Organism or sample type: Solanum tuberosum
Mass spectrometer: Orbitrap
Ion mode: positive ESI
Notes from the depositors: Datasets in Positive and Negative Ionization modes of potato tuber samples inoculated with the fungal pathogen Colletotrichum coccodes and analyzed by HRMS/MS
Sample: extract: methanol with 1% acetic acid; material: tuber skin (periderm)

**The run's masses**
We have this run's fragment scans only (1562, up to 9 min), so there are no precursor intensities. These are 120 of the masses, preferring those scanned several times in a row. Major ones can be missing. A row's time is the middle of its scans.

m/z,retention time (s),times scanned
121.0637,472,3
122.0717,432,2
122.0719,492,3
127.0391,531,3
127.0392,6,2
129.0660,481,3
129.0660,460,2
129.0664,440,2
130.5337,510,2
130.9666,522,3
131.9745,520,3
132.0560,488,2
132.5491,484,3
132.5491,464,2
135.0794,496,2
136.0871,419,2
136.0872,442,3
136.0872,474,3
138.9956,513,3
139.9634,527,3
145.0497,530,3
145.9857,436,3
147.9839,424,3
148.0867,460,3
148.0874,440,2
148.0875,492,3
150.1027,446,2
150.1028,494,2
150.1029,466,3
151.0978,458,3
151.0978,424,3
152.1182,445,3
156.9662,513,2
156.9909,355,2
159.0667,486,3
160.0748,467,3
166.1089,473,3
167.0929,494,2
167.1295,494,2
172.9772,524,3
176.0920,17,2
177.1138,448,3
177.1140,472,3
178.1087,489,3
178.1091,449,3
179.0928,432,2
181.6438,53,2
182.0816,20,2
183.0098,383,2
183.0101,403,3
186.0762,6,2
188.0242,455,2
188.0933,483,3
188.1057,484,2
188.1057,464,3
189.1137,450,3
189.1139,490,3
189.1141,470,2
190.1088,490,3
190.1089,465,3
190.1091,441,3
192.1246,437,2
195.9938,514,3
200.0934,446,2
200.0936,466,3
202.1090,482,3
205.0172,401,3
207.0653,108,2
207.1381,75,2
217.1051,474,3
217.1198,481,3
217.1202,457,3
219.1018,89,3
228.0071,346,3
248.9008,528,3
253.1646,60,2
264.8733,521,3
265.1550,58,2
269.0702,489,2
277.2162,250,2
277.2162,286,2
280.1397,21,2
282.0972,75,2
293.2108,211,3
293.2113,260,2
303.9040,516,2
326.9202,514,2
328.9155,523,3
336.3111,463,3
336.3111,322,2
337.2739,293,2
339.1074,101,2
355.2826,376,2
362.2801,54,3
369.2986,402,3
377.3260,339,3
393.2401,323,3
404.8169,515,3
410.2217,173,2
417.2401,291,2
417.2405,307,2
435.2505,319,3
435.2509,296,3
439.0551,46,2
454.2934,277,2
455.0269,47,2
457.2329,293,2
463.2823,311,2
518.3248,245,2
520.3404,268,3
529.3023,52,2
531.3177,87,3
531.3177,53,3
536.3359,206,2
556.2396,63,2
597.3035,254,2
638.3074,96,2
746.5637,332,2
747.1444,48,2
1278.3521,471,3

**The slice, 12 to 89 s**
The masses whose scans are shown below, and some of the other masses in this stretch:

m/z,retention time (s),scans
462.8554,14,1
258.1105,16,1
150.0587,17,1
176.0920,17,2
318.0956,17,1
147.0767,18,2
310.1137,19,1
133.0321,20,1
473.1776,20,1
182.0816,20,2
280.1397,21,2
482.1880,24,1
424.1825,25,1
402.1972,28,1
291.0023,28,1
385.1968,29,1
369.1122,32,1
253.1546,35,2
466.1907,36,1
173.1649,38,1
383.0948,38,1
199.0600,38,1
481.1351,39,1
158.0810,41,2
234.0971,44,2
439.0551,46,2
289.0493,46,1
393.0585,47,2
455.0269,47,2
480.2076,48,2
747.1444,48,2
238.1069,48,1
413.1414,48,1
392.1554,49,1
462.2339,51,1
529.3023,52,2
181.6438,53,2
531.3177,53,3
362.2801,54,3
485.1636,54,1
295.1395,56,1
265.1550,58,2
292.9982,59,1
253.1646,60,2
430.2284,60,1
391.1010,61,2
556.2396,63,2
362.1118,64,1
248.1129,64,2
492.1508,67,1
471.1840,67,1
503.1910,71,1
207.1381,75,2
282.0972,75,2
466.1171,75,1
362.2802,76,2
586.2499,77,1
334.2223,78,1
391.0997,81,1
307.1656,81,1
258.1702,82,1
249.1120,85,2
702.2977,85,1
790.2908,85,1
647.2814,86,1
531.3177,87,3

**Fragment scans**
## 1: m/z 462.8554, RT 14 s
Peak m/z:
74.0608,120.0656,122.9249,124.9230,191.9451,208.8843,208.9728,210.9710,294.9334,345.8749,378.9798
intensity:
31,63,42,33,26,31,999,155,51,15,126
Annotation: Reads as inorganic or metal-containing ion.

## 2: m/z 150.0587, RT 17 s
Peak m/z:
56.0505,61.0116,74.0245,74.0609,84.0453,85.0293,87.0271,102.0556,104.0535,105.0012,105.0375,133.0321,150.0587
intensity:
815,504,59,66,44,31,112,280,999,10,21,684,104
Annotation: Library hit: Methionine; C5H11NO2S; [M+H]+; CSCCC(N)C(=O)O.
Annotated peaks: m/z 150.0587 C5H12NO2S+ (precursor) | m/z 133.0321 C5H9O2S+ loss of NH3 | m/z 105.0375 C4H9OS+ loss of CH3NO | m/z 104.0535 C4H10NS+ loss of CH2O2 | m/z 102.0556 C4H8NO2+ loss of CH4S | m/z 87.0271 C4H7S+ loss of CH5NO2 | m/z 85.0293 C4H5O2+ | m/z 84.0453 C4H6NO+ | m/z 74.0609 C3H8NO+ loss of C2H4OS | m/z 74.0245 C2H4NO2+ loss of C3H8S | m/z 61.0116 C2H5S+ loss of C3H7NO2 | m/z 56.0505 C3H6N+ loss of C2H6O2S

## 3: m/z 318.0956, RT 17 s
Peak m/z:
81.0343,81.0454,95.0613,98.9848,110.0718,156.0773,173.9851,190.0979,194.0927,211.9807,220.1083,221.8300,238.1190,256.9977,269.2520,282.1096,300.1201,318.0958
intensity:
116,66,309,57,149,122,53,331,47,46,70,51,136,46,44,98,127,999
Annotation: The ion is C11H21KNO7+. This ion alone may not settle the call.

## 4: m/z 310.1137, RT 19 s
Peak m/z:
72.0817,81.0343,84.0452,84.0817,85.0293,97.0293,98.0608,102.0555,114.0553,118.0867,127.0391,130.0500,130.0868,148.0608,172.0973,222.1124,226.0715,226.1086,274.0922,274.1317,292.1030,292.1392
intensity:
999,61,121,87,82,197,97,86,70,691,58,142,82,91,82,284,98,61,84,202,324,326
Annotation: Tentative composition C11H20NO9+.
Annotated peaks: m/z 292.1030 C11H18NO8+ loss of H2O | m/z 274.0922 C11H16NO7+ loss of 2 H2O | m/z 226.0715 C10H12NO5+ | m/z 172.0973 C8H14NO3+ | m/z 148.0608 C5H10NO4+ | m/z 130.0868 C6H12NO2+ | m/z 130.0500 C5H8NO3+ | m/z 127.0391 C6H7O3+ | m/z 118.0867 C5H12NO2+ | m/z 114.0553 C5H8NO2+ | m/z 102.0555 C4H8NO2+ | m/z 98.0608 C5H8NO+ | m/z 97.0293 C5H5O2+ | m/z 85.0293 C4H5O2+ | m/z 84.0817 C5H10N+ | m/z 84.0452 C4H6NO+ | m/z 81.0343 C5H5O+ | m/z 72.0817 C4H10N+

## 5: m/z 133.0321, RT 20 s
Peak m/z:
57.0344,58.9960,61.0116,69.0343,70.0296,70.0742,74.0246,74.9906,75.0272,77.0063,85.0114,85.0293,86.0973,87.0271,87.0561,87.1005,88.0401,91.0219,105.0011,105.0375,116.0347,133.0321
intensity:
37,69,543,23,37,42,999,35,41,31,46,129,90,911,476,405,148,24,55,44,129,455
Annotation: Comes out with scan 2, and together they fit one molecule, C5H11NO2S, as [M+H]+ there and [M+H-NH3]+ here. So this ion is probably C5H9O2S+.

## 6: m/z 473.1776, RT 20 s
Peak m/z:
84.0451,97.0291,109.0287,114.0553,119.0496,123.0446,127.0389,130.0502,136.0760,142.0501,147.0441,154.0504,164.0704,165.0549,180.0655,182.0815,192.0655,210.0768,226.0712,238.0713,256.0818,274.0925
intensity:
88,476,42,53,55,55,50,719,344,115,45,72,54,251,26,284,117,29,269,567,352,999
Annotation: Tentative composition C20H29N2O11+.
Annotated peaks: m/z 274.0925 C11H16NO7+ | m/z 256.0818 C11H14NO6+ | m/z 238.0713 C11H12NO5+ | m/z 226.0712 C10H12NO5+ | m/z 192.0655 C10H10NO3+ | m/z 182.0815 C9H12NO3+ | m/z 165.0549 C9H9O3+ | m/z 164.0704 C9H10NO2+ | m/z 154.0504 C7H8NO3+ | m/z 147.0441 C9H7O2+ | m/z 142.0501 C6H8NO3+ | m/z 136.0760 C8H10NO+ | m/z 130.0502 C5H8NO3+ | m/z 127.0389 C6H7O3+ | m/z 123.0446 C7H7O2+ | m/z 119.0496 C8H7O+ | m/z 114.0553 C5H8NO2+ | m/z 109.0287 C6H5O2+ | m/z 97.0291 C5H5O2+ | m/z 84.0451 C4H6NO+

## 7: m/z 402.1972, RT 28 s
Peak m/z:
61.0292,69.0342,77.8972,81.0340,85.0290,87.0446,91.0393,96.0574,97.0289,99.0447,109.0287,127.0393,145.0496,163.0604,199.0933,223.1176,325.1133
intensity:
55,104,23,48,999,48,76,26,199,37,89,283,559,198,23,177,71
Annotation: Tentatively CCCOC1OC(CO)C(OC2OC(CO)C(O)C(O)C2O)C(O)C1O or a related isomer (C15H28O11, [M+NH4]+).
Ranked candidates for C15H28O11 [M+NH4]+: 0.12 CCCOC1OC(CO)C(OC2OC(CO)C(O)C(O)C2O)C(O)C1O | 0.11 CCCOC1OC(COC2OC(CO)C(O)C(O)C2O)C(O)C(O)C1O | 0.77 other
Annotated peaks: m/z 325.1133 C12H21O10+ | m/z 223.1176 C9H19O6+ | m/z 163.0604 C6H11O5+ | m/z 145.0496 C6H9O4+ | m/z 127.0393 C6H7O3+ | m/z 109.0287 C6H5O2+ | m/z 97.0289 C5H5O2+ | m/z 91.0393 C3H7O3+ | m/z 87.0446 C4H7O2+ | m/z 85.0290 C4H5O2+ | m/z 81.0340 C5H5O+ | m/z 69.0342 C4H5O+ | m/z 61.0292 C2H5O2+

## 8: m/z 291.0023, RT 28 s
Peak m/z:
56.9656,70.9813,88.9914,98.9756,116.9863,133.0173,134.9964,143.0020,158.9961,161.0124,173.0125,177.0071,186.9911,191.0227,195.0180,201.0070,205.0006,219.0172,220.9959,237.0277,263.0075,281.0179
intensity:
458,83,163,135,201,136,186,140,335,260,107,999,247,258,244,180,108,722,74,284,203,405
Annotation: Reads as calcium adduct ion (CaC8H11O9+).

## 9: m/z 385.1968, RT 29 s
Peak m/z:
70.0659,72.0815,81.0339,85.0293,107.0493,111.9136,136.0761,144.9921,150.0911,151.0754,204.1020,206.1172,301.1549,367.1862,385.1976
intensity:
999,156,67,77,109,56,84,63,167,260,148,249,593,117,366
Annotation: Tentative formulas, best first: C18H29N2O7+ 0.70. Top candidate: [M+H]+ of C18H28N2O7. Assuming C18H29N2O7+: assigned ions: 367.1862 C18H27N2O6+, 301.1549 C17H21N2O3+, 206.1172 C12H16NO2+, 204.1020 C12H14NO2+, 151.0754 C9H11O2+, 150.0911 C9H12NO+, 136.0761 C8H10NO+, 107.0493 C7H7O+, 85.0293 C4H5O2+, 81.0339 C5H5O+, 72.0815 C4H10N+, 70.0659 C4H8N+. Losses from the precursor: H2O to 367.1862.

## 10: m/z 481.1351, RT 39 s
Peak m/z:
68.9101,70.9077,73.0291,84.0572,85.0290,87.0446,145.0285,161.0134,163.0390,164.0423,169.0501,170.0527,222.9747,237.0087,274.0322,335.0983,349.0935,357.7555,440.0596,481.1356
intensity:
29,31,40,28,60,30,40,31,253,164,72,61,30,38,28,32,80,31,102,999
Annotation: Losses from the precursor: C5H8O4 to 349.0935. Low-mass fragments fit 87.0446 C4H7O2+, 85.0290 C4H5O2+, 73.0291 C3H5O2+.

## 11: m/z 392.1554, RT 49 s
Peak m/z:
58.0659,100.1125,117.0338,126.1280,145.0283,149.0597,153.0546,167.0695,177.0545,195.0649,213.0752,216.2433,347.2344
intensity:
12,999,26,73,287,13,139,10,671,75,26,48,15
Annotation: The ion is C16H26NO10+. Class: Organooxygen compounds. A better scan would help confirm this.
Annotated peaks: m/z 195.0649 C10H11O4+ | m/z 177.0545 C10H9O3+ | m/z 153.0546 C8H9O3+ | m/z 145.0283 C9H5O2+

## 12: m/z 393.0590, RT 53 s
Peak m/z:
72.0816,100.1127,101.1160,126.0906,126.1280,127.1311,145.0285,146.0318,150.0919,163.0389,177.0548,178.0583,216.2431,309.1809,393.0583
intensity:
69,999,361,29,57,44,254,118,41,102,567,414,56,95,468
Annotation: Low-mass fragments fit 126.1280 C8H16N+, 100.1127 C6H14N+, 72.0816 C4H10N+.

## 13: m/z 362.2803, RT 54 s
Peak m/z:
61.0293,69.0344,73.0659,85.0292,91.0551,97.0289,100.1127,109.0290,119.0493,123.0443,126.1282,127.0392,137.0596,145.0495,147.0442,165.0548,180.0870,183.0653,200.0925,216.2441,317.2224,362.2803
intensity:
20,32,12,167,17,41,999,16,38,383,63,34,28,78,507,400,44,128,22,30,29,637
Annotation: Likely formula C21H35N3O2 ([M+H]+, ion C21H36N3O2+). A better scan would help confirm this.
Ranked candidates for C21H35N3O2 [M+H]+: 0.18 CN(C)CCCCN(CCCCN(C)C)C(=O)C=Cc1ccc(O)cc1 (in silico) | 0.82 other
Annotated peaks: m/z 362.2803 C21H36N3O2+ (precursor) | m/z 147.0442 C9H7O2+ | m/z 126.1282 C8H16N+ | m/z 123.0443 C7H7O2+ | m/z 100.1127 C6H14N+ | m/z 97.0289 C5H5O2+ | m/z 85.0292 C4H5O2+

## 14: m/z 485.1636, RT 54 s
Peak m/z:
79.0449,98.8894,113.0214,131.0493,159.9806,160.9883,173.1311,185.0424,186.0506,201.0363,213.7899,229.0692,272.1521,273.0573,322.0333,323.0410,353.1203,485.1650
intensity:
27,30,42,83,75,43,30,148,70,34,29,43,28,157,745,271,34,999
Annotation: The ion is C20H30NaO12+. This ion alone may not settle the call.

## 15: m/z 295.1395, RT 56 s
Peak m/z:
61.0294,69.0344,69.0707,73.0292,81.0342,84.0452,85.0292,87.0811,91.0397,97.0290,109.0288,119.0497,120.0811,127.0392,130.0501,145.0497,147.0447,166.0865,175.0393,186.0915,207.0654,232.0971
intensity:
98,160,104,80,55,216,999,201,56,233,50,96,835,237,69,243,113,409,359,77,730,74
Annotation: Tentative formulas, best first: C13H19N4O4+ 0.16. Low-mass fragments fit 130.0501 C5H8NO3+, 120.0811 C8H10N+, 91.0397 C3H7O3+, 87.0811 C5H11O+, 85.0292 C4H5O2+, 84.0452 C4H6NO+, 81.0342 C5H5O+, 73.0292 C3H5O2+, 69.0707 C5H9+, 69.0344 C4H5O+, 61.0294 C2H5O2+.

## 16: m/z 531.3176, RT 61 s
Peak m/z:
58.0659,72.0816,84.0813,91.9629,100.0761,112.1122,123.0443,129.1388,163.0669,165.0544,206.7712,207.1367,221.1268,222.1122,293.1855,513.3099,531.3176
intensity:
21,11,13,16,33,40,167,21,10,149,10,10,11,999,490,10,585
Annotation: [M+H]+ of C28H42N4O6, probably Kukoamine A, O=C(CCc1ccc(O)c(O)c1)NCCCNCCCCNCCCNC(=O)CCc1ccc(O)c(O)c1.
Ranked candidates for C28H42N4O6 [M+H]+: 0.82 Kukoamine A, O=C(CCc1ccc(O)c(O)c1)NCCCNCCCCNCCCNC(=O)CCc1ccc(O)c(O)c1 | 0.14 Kukoamine B, NCCCN(CCCCNCCCNC(=O)CCc1ccc(O)c(O)c1)C(=O)CCc1ccc(O)c(O)c1 | 0.04 other
Annotated peaks: m/z 531.3176 C28H43N4O6+ (precursor) | m/z 293.1855 C16H25N2O3+ | m/z 222.1122 C12H16NO3+ | m/z 165.0544 C9H9O3+ | m/z 123.0443 C7H7O2+ | m/z 112.1122 C7H14N+

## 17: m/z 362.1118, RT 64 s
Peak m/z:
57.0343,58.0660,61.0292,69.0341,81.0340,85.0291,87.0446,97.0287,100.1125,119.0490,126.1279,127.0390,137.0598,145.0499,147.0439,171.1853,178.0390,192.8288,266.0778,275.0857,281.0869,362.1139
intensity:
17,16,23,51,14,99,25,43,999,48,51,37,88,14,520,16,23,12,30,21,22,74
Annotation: Tentative formulas, best first: C13H21N3O7P+ 0.16. Low-mass fragments fit 126.1279 C8H16N+, 100.1125 C6H14N+, 85.0291 C4H5O2+, 69.0341 C4H5O+.

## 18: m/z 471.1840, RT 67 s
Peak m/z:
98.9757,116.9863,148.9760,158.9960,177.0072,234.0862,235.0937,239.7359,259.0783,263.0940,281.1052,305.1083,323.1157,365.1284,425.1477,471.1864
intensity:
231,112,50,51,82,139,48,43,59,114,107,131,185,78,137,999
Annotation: The ion is C20H32NaO11+. A better scan would help confirm this.

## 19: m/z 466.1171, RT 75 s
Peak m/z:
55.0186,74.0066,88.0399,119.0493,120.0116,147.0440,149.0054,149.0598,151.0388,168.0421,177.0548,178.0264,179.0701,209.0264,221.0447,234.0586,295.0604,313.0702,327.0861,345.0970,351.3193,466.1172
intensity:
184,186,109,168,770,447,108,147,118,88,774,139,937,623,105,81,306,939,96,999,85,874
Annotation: Tentative formulas, best first: C21H24NO9S+ 0.68. Assuming C21H24NO9S+: fragments: 345.0970 C18H17O7+, 327.0861 C18H15O6+, 313.0702 C17H13O6+, 295.0604 C17H11O5+, 234.0586 C12H12NO2S+, 221.0447 C11H9O5+, 179.0701 C10H11O3+, 177.0548 C10H9O3+, 151.0388 C8H7O3+, 149.0598 C9H9O2+, 149.0054 C8H5OS+, 147.0440 C9H7O2+, 119.0493 C8H7O+, 55.0186 C3H3O+.

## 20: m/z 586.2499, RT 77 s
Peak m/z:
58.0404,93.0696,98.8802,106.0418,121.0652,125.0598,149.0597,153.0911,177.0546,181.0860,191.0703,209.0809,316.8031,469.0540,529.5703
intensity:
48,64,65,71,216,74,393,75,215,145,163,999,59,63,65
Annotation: Tentatively Citrusin B, COc1cc(C(O)C(CO)Oc2c(OC)cc(C=CCO)cc2OC)ccc1OC1OC(CO)C(O)C(O)C1O or a related isomer (C27H36O13, [M+NH4]+).
Ranked candidates for C27H36O13 [M+NH4]+: 0.30 Citrusin B, COc1cc(C(O)C(CO)Oc2c(OC)cc(C=CCO)cc2OC)ccc1OC1OC(CO)C(O)C(O)C1O | 0.11 Guaiacylglycerol beta-sinapyl ether 7-O-glucoside, COc1cc(C(OC2OC(CO)C(O)C(O)C2O)C(CO)Oc2c(OC)cc(C=CCO)cc2OC)ccc1O | 0.03 COc1cc(C(O)C(CO)Oc2c(OC)cc(C=CCOC3OC(CO)C(O)C(O)C3O)cc2OC)ccc1O | 0.56 other
Annotated peaks: m/z 209.0809 C11H13O4+ | m/z 191.0703 C11H11O3+ | m/z 181.0860 C10H13O3+ | m/z 177.0546 C10H9O3+ | m/z 153.0911 C9H13O2+ | m/z 149.0597 C9H9O2+ | m/z 125.0598 C7H9O2+ | m/z 121.0652 C8H9O+ | m/z 93.0696 C7H9+

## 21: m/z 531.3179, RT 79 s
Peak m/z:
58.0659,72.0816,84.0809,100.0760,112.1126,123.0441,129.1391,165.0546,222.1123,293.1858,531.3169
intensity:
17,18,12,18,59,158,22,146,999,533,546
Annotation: [M+H]+ of C28H42N4O6, probably Kukoamine A, O=C(CCc1ccc(O)c(O)c1)NCCCNCCCCNCCCNC(=O)CCc1ccc(O)c(O)c1.
Ranked candidates for C28H42N4O6 [M+H]+: 0.82 Kukoamine A, O=C(CCc1ccc(O)c(O)c1)NCCCNCCCCNCCCNC(=O)CCc1ccc(O)c(O)c1 | 0.14 Kukoamine B, NCCCN(CCCCNCCCNC(=O)CCc1ccc(O)c(O)c1)C(=O)CCc1ccc(O)c(O)c1 | 0.04 other
Annotated peaks: m/z 531.3169 C28H43N4O6+ (precursor) | m/z 293.1858 C16H25N2O3+ | m/z 222.1123 C12H16NO3+ | m/z 165.0546 C9H9O3+ | m/z 123.0441 C7H7O2+ | m/z 112.1126 C7H14N+

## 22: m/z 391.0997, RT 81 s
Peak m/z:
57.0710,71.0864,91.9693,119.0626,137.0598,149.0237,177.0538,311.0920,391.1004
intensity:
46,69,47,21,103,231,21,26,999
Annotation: [M+Na]+ of C17H20O9; best candidate, uncertain: 3-O-Feruloylquinic acid, COc1cc(C=CC(=O)OC2CC(O)(C(=O)O)CC(O)C2O)ccc1O. A better scan would help confirm this.
Ranked candidates for C17H20O9 [M+Na]+: 0.60 3-O-Feruloylquinic acid, COc1cc(C=CC(=O)OC2CC(O)(C(=O)O)CC(O)C2O)ccc1O | 0.10 4-Feruloylquinic acid, COc1cc(C=CC(=O)OC2C(O)CC(O)(C(=O)O)CC2O)ccc1O | 0.03 COc1ccc(C=CC(=O)OC2C(O)CC(O)(C(=O)O)CC2O)cc1O | 0.27 other
Annotated peaks: m/z 391.1004 C17H20NaO9+ (precursor) | m/z 149.0237 C8H5O3+ | m/z 137.0598 C8H9O2+ | m/z 71.0864 C5H11+ | m/z 57.0710 C4H9+

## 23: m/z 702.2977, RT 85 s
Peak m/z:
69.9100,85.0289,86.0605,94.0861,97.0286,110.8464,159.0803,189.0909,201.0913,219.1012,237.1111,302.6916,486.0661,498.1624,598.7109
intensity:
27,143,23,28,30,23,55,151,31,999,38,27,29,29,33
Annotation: Tentatively COc1cc(C2c3cc(O)c(OC)cc3CC(CO)C2COC2OC(CO)C(O)C(O)C2OC2OC(CO)C(O)C(O)C2O)ccc1O or a related isomer (C32H44O16, [M+NH4]+).
Ranked candidates for C32H44O16 [M+NH4]+: 0.13 COc1cc(C2c3cc(O)c(OC)cc3CC(CO)C2COC2OC(CO)C(O)C(O)C2OC2OC(CO)C(O)C(O)C2O)ccc1O | 0.08 Clemastanin B, COc1cc(CC2COC(c3ccc(OC4OC(CO)C(O)C(O)C4O)c(OC)c3)C2CO)ccc1OC1OC(CO)C(O)C(O)C1O | 0.79 other
Annotated peaks: m/z 219.1012 C13H15O3+ | m/z 189.0909 C12H13O2+ | m/z 159.0803 C11H11O+ | m/z 85.0289 C4H5O2+

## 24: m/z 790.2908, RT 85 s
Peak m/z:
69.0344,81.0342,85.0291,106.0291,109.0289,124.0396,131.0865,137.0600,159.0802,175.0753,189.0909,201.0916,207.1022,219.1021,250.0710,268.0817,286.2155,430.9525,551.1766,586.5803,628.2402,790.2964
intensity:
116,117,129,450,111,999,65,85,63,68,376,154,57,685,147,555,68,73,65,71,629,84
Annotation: Losses from the precursor: C6H10O5 to 628.2402. Low-mass fragments fit 131.0865 C10H11+, 109.0289 C6H5O2+, 85.0291 C4H5O2+, 81.0342 C5H5O+, 69.0344 C4H5O+.

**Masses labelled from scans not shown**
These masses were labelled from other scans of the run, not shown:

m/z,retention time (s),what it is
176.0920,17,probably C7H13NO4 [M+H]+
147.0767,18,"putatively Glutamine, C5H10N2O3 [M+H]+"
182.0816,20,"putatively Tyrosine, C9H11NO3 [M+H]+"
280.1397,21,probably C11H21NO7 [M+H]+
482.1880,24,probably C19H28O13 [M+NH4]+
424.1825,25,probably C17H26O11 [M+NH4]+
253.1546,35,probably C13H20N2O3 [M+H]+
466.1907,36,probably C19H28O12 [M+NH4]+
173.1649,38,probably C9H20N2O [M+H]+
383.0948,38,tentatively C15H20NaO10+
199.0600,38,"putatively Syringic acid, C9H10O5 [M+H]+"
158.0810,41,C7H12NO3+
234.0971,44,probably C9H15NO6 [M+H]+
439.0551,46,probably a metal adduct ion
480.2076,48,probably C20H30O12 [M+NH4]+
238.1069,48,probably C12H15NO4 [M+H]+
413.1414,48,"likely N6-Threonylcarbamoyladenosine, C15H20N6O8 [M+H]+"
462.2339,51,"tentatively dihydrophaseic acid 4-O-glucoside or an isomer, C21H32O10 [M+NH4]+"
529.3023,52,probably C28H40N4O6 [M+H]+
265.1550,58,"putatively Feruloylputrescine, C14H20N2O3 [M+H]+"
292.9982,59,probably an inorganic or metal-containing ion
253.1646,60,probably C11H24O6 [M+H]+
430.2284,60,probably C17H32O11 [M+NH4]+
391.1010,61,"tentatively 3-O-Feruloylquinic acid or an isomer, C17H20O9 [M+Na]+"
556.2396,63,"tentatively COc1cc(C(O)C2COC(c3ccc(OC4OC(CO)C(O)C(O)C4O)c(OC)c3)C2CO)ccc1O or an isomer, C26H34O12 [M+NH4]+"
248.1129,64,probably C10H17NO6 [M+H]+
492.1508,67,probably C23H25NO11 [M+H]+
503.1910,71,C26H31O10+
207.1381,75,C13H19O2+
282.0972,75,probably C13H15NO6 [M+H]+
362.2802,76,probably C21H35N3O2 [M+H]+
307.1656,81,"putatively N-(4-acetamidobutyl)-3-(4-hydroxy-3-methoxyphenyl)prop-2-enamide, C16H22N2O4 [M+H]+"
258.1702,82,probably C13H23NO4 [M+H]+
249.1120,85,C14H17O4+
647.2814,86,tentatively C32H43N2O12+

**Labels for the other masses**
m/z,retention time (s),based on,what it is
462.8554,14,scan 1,probably an inorganic or metal-containing ion
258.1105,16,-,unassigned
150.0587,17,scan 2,"putatively Methionine, C5H11NO2S [M+H]+"
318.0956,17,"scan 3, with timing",probably [M+K]+ of the molecule that gives 280.1397 (C11H21NO7)
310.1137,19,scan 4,tentatively C11H20NO9+
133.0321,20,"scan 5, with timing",probably [M+H-NH3]+ of the molecule that gives 150.0587 (putatively Methionine)
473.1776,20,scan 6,tentatively C20H29N2O11+
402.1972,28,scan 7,"tentatively CCCOC1OC(CO)C(OC2OC(CO)C(O)C(O)C2O)C(O)C1O or an isomer, C15H28O11 [M+NH4]+"
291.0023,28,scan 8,probably a calcium adduct ion
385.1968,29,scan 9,unassigned
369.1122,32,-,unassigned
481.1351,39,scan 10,unassigned
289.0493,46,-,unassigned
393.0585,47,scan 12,unassigned
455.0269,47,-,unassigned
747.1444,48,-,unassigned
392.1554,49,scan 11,probably C16H26NO10+
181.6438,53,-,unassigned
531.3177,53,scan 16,"likely Kukoamine A, C28H42N4O6 [M+H]+"
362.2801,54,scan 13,probably C21H35N3O2 [M+H]+
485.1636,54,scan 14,probably C20H30NaO12+
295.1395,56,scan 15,unassigned
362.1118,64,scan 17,unassigned
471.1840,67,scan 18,probably C20H32NaO11+
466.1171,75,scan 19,unassigned
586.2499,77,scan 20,"tentatively Citrusin B or an isomer, C27H36O13 [M+NH4]+"
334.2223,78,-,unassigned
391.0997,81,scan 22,"tentatively 3-O-Feruloylquinic acid, C17H20O9 [M+Na]+"
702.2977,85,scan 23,"tentatively COc1cc(C2c3cc(O)c(OC)cc3CC(CO)C2COC2OC(CO)C(O)C(O)C2OC2OC(CO)C(O)C(O)C2O)ccc1O or an isomer, C32H44O16 [M+NH4]+"
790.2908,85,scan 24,unassigned
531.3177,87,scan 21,"likely Kukoamine A, C28H42N4O6 [M+H]+"

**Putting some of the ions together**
- At 17 s, 2 masses probably come from one molecule, putatively Methionine (C5H11NO2S): 150.0587 [M+H]+ and 133.0321 [M+H-NH3]+.
- At 21 s, 2 masses probably come from one molecule, C11H21NO7: 280.1397 [M+H]+ and 318.0956 [M+K]+.